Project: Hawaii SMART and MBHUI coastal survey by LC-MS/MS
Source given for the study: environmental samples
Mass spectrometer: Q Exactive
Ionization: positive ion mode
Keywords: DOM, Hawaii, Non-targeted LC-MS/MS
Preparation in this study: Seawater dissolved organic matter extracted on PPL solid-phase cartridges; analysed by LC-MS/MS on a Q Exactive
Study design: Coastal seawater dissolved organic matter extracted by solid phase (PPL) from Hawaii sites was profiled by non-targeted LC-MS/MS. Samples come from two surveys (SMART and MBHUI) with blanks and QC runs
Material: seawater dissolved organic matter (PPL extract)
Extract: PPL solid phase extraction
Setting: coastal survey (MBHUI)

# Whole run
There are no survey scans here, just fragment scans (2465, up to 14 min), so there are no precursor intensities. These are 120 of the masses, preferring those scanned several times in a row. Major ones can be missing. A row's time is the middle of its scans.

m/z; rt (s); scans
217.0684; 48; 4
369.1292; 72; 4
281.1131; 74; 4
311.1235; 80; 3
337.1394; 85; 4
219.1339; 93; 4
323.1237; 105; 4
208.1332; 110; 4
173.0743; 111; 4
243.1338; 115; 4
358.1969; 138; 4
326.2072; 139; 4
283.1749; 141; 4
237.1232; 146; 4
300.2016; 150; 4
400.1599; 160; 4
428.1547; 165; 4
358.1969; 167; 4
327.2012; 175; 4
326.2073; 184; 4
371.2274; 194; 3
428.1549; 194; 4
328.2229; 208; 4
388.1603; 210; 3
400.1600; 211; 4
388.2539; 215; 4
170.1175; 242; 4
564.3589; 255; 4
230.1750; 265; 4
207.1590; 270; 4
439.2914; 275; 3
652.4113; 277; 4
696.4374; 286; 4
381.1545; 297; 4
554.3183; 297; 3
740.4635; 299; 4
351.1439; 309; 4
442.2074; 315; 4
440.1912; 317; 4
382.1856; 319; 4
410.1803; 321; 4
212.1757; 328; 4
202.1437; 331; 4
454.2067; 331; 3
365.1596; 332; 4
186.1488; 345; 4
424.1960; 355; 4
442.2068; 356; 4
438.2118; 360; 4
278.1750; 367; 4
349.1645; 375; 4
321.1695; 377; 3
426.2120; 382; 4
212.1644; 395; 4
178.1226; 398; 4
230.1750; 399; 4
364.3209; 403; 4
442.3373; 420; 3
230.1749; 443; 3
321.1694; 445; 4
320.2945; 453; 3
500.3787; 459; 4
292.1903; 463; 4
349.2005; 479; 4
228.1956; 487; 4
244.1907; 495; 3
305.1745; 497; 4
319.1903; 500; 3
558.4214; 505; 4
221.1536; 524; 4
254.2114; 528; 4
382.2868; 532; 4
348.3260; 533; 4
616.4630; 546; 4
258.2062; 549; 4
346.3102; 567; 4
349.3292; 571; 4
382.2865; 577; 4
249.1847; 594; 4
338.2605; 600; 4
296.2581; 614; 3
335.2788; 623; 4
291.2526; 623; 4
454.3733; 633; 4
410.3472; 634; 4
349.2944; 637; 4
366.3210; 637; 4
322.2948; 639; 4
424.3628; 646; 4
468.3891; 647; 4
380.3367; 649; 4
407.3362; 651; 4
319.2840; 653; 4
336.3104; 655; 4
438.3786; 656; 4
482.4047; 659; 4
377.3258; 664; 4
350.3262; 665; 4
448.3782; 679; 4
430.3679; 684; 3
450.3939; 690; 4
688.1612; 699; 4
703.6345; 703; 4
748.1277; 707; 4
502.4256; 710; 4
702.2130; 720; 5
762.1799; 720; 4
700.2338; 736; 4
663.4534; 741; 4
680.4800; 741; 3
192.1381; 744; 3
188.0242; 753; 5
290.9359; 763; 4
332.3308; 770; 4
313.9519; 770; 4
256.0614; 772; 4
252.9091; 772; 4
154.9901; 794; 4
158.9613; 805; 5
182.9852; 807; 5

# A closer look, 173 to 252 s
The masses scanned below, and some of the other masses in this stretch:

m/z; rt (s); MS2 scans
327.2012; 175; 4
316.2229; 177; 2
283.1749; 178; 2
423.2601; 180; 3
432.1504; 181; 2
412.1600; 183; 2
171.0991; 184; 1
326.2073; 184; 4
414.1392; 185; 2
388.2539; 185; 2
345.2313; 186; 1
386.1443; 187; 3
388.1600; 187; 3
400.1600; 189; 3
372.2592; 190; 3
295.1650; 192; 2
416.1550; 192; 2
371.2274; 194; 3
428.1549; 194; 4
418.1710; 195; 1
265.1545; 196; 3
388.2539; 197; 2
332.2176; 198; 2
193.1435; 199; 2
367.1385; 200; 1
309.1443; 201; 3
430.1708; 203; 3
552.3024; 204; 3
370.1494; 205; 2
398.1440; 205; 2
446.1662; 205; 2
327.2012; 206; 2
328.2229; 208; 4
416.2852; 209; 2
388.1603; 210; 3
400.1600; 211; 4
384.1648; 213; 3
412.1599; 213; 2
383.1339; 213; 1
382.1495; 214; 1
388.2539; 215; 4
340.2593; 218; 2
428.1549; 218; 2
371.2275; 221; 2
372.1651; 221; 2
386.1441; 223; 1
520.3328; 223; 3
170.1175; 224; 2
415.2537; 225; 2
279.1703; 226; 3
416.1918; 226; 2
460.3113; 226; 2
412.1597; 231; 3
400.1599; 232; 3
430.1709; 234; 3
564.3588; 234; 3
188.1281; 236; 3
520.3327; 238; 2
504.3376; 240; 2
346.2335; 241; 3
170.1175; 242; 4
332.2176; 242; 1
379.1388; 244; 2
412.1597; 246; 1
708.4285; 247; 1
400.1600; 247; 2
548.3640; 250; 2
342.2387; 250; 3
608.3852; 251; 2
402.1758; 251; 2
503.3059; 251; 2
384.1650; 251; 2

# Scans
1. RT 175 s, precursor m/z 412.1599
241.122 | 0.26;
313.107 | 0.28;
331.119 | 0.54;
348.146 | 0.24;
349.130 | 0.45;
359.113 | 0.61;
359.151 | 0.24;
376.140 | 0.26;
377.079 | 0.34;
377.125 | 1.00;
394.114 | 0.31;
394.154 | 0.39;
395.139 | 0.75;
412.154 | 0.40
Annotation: Ion formula C19H26NO9+; adduct and structure open. Estimated probability 1.00.
Peak assignments: m/z 377.125 C19H21O8+; m/z 376.140 C19H22NO7+; m/z 359.113 C19H19O7+; m/z 349.130 C18H21O7+; m/z 348.146 C18H22NO6+; m/z 331.119 C18H19O6+; m/z 313.107 C18H17O5+; m/z 241.122 C16H17O2+

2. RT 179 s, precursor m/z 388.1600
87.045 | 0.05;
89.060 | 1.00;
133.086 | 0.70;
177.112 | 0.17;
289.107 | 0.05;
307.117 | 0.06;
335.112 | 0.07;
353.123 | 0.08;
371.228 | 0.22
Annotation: C17H26NO9+; most likely C17H22O9 as [M+NH4]+. No structure assigned. Estimated probability 0.86.
Peak assignments: m/z 353.123 C17H21O8+; m/z 335.112 C17H19O7+; m/z 289.107 C16H17O5+; m/z 177.112 C8H17O4+; m/z 133.086 C6H13O3+; m/z 89.060 C4H9O2+; m/z 87.045 C4H7O2+

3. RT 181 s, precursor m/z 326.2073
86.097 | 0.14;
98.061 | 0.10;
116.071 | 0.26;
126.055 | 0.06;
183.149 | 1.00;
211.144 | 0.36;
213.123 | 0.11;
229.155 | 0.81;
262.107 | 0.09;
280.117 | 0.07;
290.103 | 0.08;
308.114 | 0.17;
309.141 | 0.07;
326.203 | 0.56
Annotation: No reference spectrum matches. Tentative formulas, best first: C16H28N3O4+ 0.74. If right, neutral C16H27N3O4, [M+H]+. If C16H28N3O4+: peaks explained: 229.155 C11H21N2O3+, 213.123 C10H17N2O3+, 211.144 C11H19N2O2+, 183.149 C10H19N2O+, 126.055 C6H8NO2+, 116.071 C5H10NO2+, 98.061 C5H8NO+, 86.097 C5H12N+.

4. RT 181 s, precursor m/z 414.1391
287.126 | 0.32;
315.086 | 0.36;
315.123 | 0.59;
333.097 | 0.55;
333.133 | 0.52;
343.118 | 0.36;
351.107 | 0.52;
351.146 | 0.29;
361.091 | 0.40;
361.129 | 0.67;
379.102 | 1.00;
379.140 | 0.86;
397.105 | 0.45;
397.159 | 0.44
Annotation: C18H24NO10+; most likely C18H20O10 as [M+NH4]+. No structure assigned.

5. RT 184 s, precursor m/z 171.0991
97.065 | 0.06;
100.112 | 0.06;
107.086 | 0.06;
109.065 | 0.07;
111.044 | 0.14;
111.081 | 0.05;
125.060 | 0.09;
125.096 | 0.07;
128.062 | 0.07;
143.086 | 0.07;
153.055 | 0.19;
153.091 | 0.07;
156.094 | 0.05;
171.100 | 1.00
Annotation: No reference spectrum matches. Formula: undetermined. Low-mass fragments fit 125.060 C7H9O2+, 111.044 C6H7O2+, 97.065 C6H9O+.

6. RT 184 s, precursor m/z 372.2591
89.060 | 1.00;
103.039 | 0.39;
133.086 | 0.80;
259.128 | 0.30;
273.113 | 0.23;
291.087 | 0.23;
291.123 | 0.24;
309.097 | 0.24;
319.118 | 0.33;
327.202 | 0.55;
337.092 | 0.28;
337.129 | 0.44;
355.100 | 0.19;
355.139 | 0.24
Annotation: Ion formula C16H38NO8+; adduct and structure open. This scan alone may not settle the call.

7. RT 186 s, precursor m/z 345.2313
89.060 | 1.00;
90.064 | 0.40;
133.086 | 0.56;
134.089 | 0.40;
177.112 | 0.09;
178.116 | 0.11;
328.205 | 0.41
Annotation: [M+NH4]+ of C14H30O8, probably heptaethylene glycol, OCCOCCOCCOCCOCCOCCOCCO. Estimated probability 0.88. Likely class: Organooxygen compounds. The selected precursor is its M+1 isotope peak.

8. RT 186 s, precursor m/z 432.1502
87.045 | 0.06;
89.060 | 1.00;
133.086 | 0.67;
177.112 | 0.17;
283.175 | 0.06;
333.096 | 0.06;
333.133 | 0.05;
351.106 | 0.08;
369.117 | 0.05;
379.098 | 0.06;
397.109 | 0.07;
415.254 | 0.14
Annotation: Tentative composition C18H26NO11+. Estimated probability 0.55.
Peak assignments: m/z 177.112 C8H17O4+; m/z 133.086 C6H13O3+; m/z 89.060 C4H9O2+; m/z 87.045 C4H7O2+

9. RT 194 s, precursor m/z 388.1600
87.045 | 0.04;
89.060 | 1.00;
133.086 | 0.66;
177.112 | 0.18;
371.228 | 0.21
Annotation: C17H26NO9+; most likely C17H22O9 as [M+NH4]+. No structure assigned. Estimated probability 0.87.
Peak assignments: m/z 177.112 C8H17O4+; m/z 133.086 C6H13O3+; m/z 89.060 C4H9O2+; m/z 87.045 C4H7O2+

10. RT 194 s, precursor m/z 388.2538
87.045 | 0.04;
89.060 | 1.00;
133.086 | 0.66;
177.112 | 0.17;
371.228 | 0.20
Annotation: [M+NH4]+ of C16H34O9, probably Octaethylene glycol, OCCOCCOCCOCCOCCOCCOCCOCCO. Estimated probability 0.90. Likely class: Organooxygen compounds.
Peak assignments: m/z 371.228 C16H35O9+; m/z 177.112 C8H17O4+ (*CCOCCOCCOCCO); m/z 133.086 C6H13O3+ (*CCOCCOCCO); m/z 89.060 C4H9O2+ (*CCOCCO); m/z 87.045 C4H7O2+
Ranked candidates for C16H34O9 [M+NH4]+: Octaethylene glycol, OCCOCCOCCOCCOCCOCCOCCOCCO 0.90; none of these 0.10

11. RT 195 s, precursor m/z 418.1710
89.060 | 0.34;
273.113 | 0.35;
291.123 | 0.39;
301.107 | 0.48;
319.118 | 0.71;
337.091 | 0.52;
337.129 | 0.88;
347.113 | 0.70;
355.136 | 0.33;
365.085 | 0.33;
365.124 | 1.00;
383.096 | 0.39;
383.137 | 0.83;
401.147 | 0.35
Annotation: Ion formula C18H28NO10+; adduct and structure open. Estimated probability 1.00.
Peak assignments: m/z 365.124 C18H21O8+; m/z 347.113 C18H19O7+; m/z 337.129 C17H21O7+; m/z 319.118 C17H19O6+; m/z 301.107 C17H17O5+; m/z 291.123 C16H19O5+; m/z 273.113 C16H17O4+; m/z 89.060 C4H9O2+

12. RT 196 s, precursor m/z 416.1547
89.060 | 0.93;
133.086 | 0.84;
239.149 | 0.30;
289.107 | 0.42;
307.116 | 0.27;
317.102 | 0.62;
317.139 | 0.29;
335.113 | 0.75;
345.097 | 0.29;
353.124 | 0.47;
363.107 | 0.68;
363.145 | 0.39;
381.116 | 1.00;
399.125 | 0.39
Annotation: C18H26NO10+; most likely C18H22O10 as [M+NH4]+. No structure assigned. Estimated probability 0.98.
Peak assignments: m/z 363.107 C18H19O8+; m/z 353.124 C17H21O8+; m/z 345.097 C18H17O7+; m/z 335.113 C17H19O7+; m/z 317.102 C17H17O6+; m/z 289.107 C16H17O5+; m/z 133.086 C6H13O3+; m/z 89.060 C4H9O2+

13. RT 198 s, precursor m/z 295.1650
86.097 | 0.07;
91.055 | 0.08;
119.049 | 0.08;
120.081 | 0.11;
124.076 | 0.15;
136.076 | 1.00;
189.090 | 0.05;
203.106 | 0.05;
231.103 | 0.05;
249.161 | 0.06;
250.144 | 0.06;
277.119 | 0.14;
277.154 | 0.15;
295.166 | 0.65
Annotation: [M+H]+ of C15H22N2O4; a weak lead is H-Tyr-Leu-OH, CC(C)CC(NC(=O)C(N)Cc1ccc(O)cc1)C(=O)O or something close to it. Estimated probability 0.51. Likely class: Carboxylic acids and derivatives.
Peak assignments: m/z 295.166 C15H23N2O4+ (precursor); m/z 250.144 C14H20NO3+; m/z 249.161 C14H21N2O2+; m/z 231.103 C14H15O3+; m/z 136.076 C8H10NO+; m/z 124.076 C7H10NO+; m/z 120.081 C8H10N+; m/z 119.049 C8H7O+; m/z 91.055 C7H7+; m/z 86.097 C5H12N+

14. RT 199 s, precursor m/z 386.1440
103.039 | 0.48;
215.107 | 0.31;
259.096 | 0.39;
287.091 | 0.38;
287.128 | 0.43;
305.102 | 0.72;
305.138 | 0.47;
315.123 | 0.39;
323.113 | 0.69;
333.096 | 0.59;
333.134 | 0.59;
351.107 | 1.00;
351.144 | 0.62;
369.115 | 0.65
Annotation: Ion formula C17H24NO9+; adduct and structure open. Estimated probability 1.00.
Peak assignments: m/z 323.113 C16H19O7+; m/z 305.102 C16H17O6+; m/z 287.091 C16H15O5+; m/z 259.096 C15H15O4+; m/z 215.107 C14H15O2+; m/z 103.039 C4H7O3+

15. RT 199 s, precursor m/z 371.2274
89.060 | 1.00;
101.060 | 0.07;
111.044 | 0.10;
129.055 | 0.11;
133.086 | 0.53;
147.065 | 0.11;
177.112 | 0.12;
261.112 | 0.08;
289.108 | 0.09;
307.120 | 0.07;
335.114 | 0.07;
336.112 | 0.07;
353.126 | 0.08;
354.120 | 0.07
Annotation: Appears at about the same time as scan 10, and together they fit one molecule, C16H34O9, as [M+NH4]+ there and [M+H]+ here. [M+H]+ of C16H34O9; best candidate, uncertain: Octaethylene glycol, OCCOCCOCCOCCOCCOCCOCCOCCO. Estimated probability 0.62.
Peak assignments: m/z 177.112 C8H17O4+; m/z 147.065 C6H11O4+; m/z 133.086 C6H13O3+; m/z 129.055 C6H9O3+; m/z 111.044 C6H7O2+; m/z 101.060 C5H9O2+; m/z 89.060 C4H9O2+
Ranked candidates for C16H34O9 [M+H]+: Octaethylene glycol, OCCOCCOCCOCCOCCOCCOCCOCCO 0.62; none of these 0.38

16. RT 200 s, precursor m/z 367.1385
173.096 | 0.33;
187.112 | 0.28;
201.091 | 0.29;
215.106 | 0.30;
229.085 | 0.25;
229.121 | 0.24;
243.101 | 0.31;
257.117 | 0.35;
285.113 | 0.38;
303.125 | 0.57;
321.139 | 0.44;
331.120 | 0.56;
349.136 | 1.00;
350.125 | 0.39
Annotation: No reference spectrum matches. Formula: undetermined.

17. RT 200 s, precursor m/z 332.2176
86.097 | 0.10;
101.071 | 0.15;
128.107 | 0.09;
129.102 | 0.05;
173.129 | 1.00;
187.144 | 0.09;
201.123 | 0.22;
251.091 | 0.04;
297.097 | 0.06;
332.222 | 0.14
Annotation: C15H30N3O5+; most likely C15H29N3O5 as [M+H]+. No structure assigned. Estimated probability 0.94.
Peak assignments: m/z 332.222 C15H30N3O5+ (precursor); m/z 201.123 C9H17N2O3+; m/z 187.144 C9H19N2O2+; m/z 173.129 C8H17N2O2+; m/z 129.102 C6H13N2O+; m/z 128.107 C7H14NO+; m/z 101.071 C4H9N2O+; m/z 86.097 C5H12N+
Ranked candidates for C15H29N3O5 [M+H]+: Thr-Val-Leu, CC(C)CC(NC(=O)C(NC(=O)C(N)C(C)O)C(C)C)C(=O)O 0.21; Thr-Val-Ile, CCC(C)C(NC(=O)C(NC(=O)C(N)C(C)O)C(C)C)C(=O)O 0.09; none of these 0.70

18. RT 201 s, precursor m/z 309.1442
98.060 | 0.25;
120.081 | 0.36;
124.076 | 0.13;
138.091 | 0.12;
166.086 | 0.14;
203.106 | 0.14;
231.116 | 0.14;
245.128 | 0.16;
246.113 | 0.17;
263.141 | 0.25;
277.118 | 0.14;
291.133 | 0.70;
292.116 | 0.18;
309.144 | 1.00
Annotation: C15H21N2O5+; most likely C15H20N2O5 as [M+H]+. No structure assigned. Estimated probability 0.73.
Peak assignments: m/z 309.144 C15H21N2O5+ (precursor); m/z 277.118 C14H17N2O4+; m/z 263.141 C14H19N2O3+; m/z 246.113 C14H16NO3+; m/z 166.086 C9H12NO2+; m/z 138.091 C8H12NO+; m/z 124.076 C7H10NO+; m/z 120.081 C8H10N+; m/z 98.060 C5H8NO+

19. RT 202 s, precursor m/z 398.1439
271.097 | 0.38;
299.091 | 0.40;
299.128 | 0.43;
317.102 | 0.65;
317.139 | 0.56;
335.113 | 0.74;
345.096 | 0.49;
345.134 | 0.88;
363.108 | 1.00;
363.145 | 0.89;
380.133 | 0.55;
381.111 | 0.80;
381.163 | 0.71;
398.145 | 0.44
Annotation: Ion formula C18H24NO9+; adduct and structure open.

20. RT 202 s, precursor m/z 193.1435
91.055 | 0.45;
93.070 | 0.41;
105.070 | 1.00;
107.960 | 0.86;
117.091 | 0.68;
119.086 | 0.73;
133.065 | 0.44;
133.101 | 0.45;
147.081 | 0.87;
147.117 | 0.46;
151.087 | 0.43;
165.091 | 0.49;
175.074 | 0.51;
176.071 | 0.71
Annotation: C9H21O4+; most likely C9H20O4 as [M+H]+. No structure assigned.

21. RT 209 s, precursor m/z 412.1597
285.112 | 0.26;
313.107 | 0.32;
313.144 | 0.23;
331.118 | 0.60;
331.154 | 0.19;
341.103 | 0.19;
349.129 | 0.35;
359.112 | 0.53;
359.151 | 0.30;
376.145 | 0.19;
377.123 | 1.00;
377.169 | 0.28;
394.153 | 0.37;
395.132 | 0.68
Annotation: C19H26NO9+; most likely C19H22O9 as [M+NH4]+. No structure assigned. Estimated probability 0.89.
Peak assignments: m/z 377.123 C19H21O8+; m/z 359.112 C19H19O7+; m/z 349.129 C18H21O7+; m/z 341.103 C19H17O6+; m/z 331.118 C18H19O6+; m/z 313.107 C18H17O5+; m/z 285.112 C17H17O4+

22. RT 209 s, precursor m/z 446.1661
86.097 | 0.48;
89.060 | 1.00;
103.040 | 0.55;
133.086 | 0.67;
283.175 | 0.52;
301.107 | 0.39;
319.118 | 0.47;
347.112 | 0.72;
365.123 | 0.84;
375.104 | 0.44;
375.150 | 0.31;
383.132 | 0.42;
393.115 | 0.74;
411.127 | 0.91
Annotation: Tentative composition C19H28NO11+. This scan alone may not settle the call. Estimated probability 0.85.
Peak assignments: m/z 365.123 C18H21O8+; m/z 347.112 C18H19O7+; m/z 319.118 C17H19O6+; m/z 301.107 C17H17O5+; m/z 133.086 C6H13O3+; m/z 103.040 C4H7O3+; m/z 89.060 C4H9O2+

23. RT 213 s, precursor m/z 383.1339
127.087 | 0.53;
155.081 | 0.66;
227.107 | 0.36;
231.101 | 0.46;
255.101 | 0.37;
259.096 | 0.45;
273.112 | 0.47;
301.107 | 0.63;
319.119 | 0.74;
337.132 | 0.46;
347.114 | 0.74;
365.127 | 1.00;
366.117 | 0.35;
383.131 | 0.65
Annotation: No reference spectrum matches. Formula: undetermined. Mass differences fit 2 H2O to 347.114, CH2O2 + H2O to 319.119. Low-mass fragments fit 127.087 C6H11N2O+.

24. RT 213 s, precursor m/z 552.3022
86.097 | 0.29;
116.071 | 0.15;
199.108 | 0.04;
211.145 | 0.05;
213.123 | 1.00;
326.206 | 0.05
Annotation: C26H42N5O8+; most likely C26H41N5O8 as [M+H]+. No structure assigned. Estimated probability 0.95.
Peak assignments: m/z 213.123 C10H17N2O3+; m/z 211.145 C11H19N2O2+; m/z 199.108 C9H15N2O3+; m/z 116.071 C5H10NO2+; m/z 86.097 C5H12N+

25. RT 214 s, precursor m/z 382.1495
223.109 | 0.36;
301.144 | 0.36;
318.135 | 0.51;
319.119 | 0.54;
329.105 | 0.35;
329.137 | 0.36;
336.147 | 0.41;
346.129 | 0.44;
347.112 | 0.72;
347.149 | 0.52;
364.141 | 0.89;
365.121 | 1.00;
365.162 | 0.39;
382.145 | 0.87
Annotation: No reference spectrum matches. Formula: undetermined. Mass differences fit 2 H2O to 346.129, CH2O2 + H2O to 318.135.

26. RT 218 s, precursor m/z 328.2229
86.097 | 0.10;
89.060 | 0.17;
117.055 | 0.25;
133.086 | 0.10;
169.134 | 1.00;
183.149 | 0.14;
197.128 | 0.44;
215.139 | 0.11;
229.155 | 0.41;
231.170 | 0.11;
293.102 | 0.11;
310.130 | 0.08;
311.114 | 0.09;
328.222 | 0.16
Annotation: C16H30N3O4+; most likely C16H29N3O4 as [M+H]+. No structure assigned. Estimated probability 0.93.
Peak assignments: m/z 328.222 C16H30N3O4+ (precursor); m/z 231.170 C11H23N2O3+; m/z 229.155 C11H21N2O3+; m/z 215.139 C10H19N2O3+; m/z 197.128 C10H17N2O2+; m/z 183.149 C10H19N2O+; m/z 169.134 C9H17N2O+; m/z 117.055 C5H9O3+; m/z 86.097 C5H12N+

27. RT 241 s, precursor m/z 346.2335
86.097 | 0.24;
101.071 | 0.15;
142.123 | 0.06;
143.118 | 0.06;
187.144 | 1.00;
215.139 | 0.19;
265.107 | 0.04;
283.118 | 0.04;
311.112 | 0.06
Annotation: [M+H]+ of C16H31N3O5; a weak lead is Thr-Ile-Leu, CCC(C)C(NC(=O)C(N)C(C)O)C(=O)NC(CC(C)C)C(=O)O or something close to it. Estimated probability 0.51.
Peak assignments: m/z 215.139 C10H19N2O3+; m/z 187.144 C9H19N2O2+; m/z 143.118 C7H15N2O+; m/z 142.123 C8H16NO+; m/z 101.071 C4H9N2O+; m/z 86.097 C5H12N+
Ranked candidates for C16H31N3O5 [M+H]+: Thr-Ile-Leu, CCC(C)C(NC(=O)C(N)C(C)O)C(=O)NC(CC(C)C)C(=O)O 0.08; Thr-Ile-Ile, CCC(C)C(NC(=O)C(NC(=O)C(N)C(C)O)C(C)CC)C(=O)O 0.05; Thr-Leu-Leu, CC(C)CC(NC(=O)C(CC(C)C)NC(=O)C(N)C(C)O)C(=O)O 0.05; Thr-Leu-Ile, CCC(C)C(NC(=O)C(CC(C)C)NC(=O)C(N)C(C)O)C(=O)O 0.04; none of these 0.78

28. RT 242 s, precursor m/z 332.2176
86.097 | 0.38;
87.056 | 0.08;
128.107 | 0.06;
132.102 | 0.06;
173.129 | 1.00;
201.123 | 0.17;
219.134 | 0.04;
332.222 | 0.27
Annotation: C15H30N3O5+; most likely C15H29N3O5 as [M+H]+. No structure assigned. Estimated probability 0.97. Likely class: Carboxylic acids and derivatives.
Peak assignments: m/z 332.222 C15H30N3O5+ (precursor); m/z 219.134 C9H19N2O4+; m/z 201.123 C9H17N2O3+; m/z 173.129 C8H17N2O2+; m/z 132.102 C6H14NO2+; m/z 128.107 C7H14NO+; m/z 87.056 C3H7N2O+; m/z 86.097 C5H12N+
Ranked candidates for C15H29N3O5 [M+H]+: Ser-Ile-Ile, CCC(C)C(NC(=O)C(NC(=O)C(N)CO)C(C)CC)C(=O)O 0.16; Ser-Ile-Leu, CCC(C)C(NC(=O)C(N)CO)C(=O)NC(CC(C)C)C(=O)O 0.10; Ser-Leu-Leu, CC(C)CC(NC(=O)C(CC(C)C)NC(=O)C(N)CO)C(=O)O 0.04; Ser-Leu-Ile, CCC(C)C(NC(=O)C(CC(C)C)NC(=O)C(N)CO)C(=O)O 0.04; none of these 0.66

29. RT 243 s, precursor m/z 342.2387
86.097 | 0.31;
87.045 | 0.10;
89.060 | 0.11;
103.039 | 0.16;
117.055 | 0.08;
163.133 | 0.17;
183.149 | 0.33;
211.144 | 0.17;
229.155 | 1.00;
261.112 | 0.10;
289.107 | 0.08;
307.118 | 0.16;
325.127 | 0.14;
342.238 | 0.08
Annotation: [M+H]+ of C17H31N3O4; a weak lead is diprotin A, CCC(C)C(N)C(=O)N1CCCC1C(=O)NC(C(=O)O)C(C)CC or something close to it. Estimated probability 0.67.
Peak assignments: m/z 342.238 C17H32N3O4+ (precursor); m/z 229.155 C11H21N2O3+; m/z 211.144 C11H19N2O2+; m/z 183.149 C10H19N2O+; m/z 163.133 C8H19O3+; m/z 117.055 C5H9O3+; m/z 103.039 C4H7O3+; m/z 87.045 C4H7O2+; m/z 86.097 C5H12N+
Ranked candidates for C17H31N3O4 [M+H]+: diprotin A, CCC(C)C(N)C(=O)N1CCCC1C(=O)NC(C(=O)O)C(C)CC 0.33; Leu-Pro-Ile, CCC(C)C(NC(=O)C1CCCN1C(=O)C(N)CC(C)C)C(=O)O 0.07; Ile-Pro-Leu, CCC(C)C(N)C(=O)N1CCCC1C(=O)NC(CC(C)C)C(=O)O 0.06; none of these 0.54

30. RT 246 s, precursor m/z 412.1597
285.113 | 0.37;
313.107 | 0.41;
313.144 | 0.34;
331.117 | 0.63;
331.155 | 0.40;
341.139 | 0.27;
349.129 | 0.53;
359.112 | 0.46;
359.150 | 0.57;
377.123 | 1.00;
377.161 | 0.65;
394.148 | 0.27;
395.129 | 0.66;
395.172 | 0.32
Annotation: C19H26NO9+; most likely C19H22O9 as [M+NH4]+. No structure assigned.

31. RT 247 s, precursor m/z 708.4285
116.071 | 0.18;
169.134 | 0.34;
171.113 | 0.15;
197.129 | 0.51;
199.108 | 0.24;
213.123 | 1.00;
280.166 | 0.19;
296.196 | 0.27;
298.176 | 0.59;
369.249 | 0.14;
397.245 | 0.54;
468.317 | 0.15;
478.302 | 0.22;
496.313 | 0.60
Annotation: [M+H]+ of C34H57N7O9; probably CC(C)C(NC(=O)C(NC(=O)C1CCCN1C(=O)C(N)C(C)O)C(C)C)C(=O)NC(C(=O)N1CCCC1C(=O)N1CCCC1C(=O)O)C(C)C or a near isomer. Estimated probability 0.78. Likely class: Polypeptides.
Peak assignments: m/z 496.313 C24H42N5O6+; m/z 468.317 C22H46NO9+; m/z 369.249 C17H37O8+; m/z 298.176 C14H24N3O4+; m/z 296.196 C13H24N6O2+•; m/z 280.166 C14H22N3O3+; m/z 213.123 C10H17N2O3+; m/z 199.108 C9H15N2O3+; m/z 197.129 C10H17N2O2+; m/z 171.113 C8H15N2O2+; m/z 169.134 C9H17N2O+; m/z 116.071 C5H10NO2+

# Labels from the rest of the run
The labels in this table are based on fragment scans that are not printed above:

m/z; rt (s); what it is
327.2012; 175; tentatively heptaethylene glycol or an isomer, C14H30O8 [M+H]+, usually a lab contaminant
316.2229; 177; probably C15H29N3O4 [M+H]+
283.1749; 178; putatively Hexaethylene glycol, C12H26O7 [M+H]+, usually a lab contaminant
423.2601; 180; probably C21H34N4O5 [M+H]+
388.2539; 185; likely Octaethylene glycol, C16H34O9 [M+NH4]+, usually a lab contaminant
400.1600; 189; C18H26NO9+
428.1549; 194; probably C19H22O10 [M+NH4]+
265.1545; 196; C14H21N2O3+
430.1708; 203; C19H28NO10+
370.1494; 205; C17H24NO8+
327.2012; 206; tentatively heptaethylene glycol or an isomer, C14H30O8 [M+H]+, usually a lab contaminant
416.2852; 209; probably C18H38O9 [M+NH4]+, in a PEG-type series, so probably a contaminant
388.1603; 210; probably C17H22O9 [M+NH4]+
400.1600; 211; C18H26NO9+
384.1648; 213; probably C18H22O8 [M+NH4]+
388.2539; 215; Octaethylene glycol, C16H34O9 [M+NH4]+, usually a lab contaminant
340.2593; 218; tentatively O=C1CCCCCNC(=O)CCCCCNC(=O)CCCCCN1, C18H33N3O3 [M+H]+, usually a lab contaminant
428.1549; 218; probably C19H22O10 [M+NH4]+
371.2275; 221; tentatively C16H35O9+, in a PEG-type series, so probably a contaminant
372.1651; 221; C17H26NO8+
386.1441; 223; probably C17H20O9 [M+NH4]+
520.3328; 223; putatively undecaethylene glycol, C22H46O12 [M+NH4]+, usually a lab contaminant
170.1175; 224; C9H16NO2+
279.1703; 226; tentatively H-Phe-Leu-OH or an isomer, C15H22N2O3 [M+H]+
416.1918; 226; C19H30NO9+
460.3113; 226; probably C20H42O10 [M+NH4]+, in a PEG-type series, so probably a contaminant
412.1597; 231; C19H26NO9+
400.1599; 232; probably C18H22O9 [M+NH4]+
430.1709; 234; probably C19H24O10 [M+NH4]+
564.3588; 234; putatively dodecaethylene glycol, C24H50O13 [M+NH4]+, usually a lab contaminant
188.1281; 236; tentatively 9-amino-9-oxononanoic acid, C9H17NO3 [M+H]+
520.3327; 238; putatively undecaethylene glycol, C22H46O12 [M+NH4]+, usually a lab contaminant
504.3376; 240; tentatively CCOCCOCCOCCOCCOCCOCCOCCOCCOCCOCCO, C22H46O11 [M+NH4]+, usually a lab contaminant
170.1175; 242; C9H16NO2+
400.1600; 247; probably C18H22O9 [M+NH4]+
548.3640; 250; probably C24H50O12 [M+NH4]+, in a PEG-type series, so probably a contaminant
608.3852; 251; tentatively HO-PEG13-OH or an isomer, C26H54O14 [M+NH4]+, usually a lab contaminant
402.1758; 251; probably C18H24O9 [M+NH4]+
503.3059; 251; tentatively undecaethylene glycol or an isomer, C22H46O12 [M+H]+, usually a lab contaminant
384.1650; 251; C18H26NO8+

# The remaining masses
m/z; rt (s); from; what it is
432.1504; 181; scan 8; tentatively C18H26NO11+
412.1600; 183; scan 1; C19H26NO9+
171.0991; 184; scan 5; no label
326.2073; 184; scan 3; no label
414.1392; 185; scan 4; probably C18H20O10 [M+NH4]+
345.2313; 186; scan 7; perhaps an isotope peak of C14H34NO8+
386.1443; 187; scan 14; C17H24NO9+
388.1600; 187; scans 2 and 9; probably C17H22O9 [M+NH4]+
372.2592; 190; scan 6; probably C16H38NO8+, in a PEG-type series, so probably a contaminant
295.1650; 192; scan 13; tentatively H-Tyr-Leu-OH or an isomer, C15H22N2O4 [M+H]+
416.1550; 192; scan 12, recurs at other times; probably C18H22O10 [M+NH4]+ (perhaps background, or a peak's tail)
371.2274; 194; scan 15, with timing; probably [M+H]+ of the molecule that gives 388.2539 (likely Octaethylene glycol), usually a lab contaminant
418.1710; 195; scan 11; C18H28NO10+
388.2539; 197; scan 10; likely Octaethylene glycol, C16H34O9 [M+NH4]+, usually a lab contaminant
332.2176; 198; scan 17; probably C15H29N3O5 [M+H]+
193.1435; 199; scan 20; probably C9H20O4 [M+H]+
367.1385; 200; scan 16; no label
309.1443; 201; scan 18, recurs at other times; probably C15H20N2O5 [M+H]+ (perhaps background, or a peak's tail)
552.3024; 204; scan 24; probably C26H41N5O8 [M+H]+
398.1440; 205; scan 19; probably C18H24NO9+
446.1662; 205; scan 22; tentatively C19H28NO11+
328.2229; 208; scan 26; probably C16H29N3O4 [M+H]+
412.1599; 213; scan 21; probably C19H22O9 [M+NH4]+
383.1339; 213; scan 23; no label
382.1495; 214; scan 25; no label
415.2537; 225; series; probably an ethoxylated polymer, in a series with steps of C2H4O
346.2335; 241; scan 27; tentatively Thr-Ile-Leu or an isomer, C16H31N3O5 [M+H]+
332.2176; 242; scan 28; probably C15H29N3O5 [M+H]+
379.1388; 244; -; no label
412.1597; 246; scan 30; probably C19H22O9 [M+NH4]+
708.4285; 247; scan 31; likely CC(C)C(NC(=O)C(NC(=O)C1CCCN1C(=O)C(N)C(C)O)C(C)C)C(=O)NC(C(=O)N1CCCC1C(=O)N1CCCC1C(=O)O)C(C)C or an isomer, C34H57N7O9 [M+H]+
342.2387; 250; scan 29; tentatively diprotin A or an isomer, C17H31N3O4 [M+H]+

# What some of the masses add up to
- At 197 s, 2 masses probably come from one molecule, likely Octaethylene glycol (C16H34O9), usually a lab contaminant: 388.2539 [M+NH4]+ and 371.2274 [M+H]+.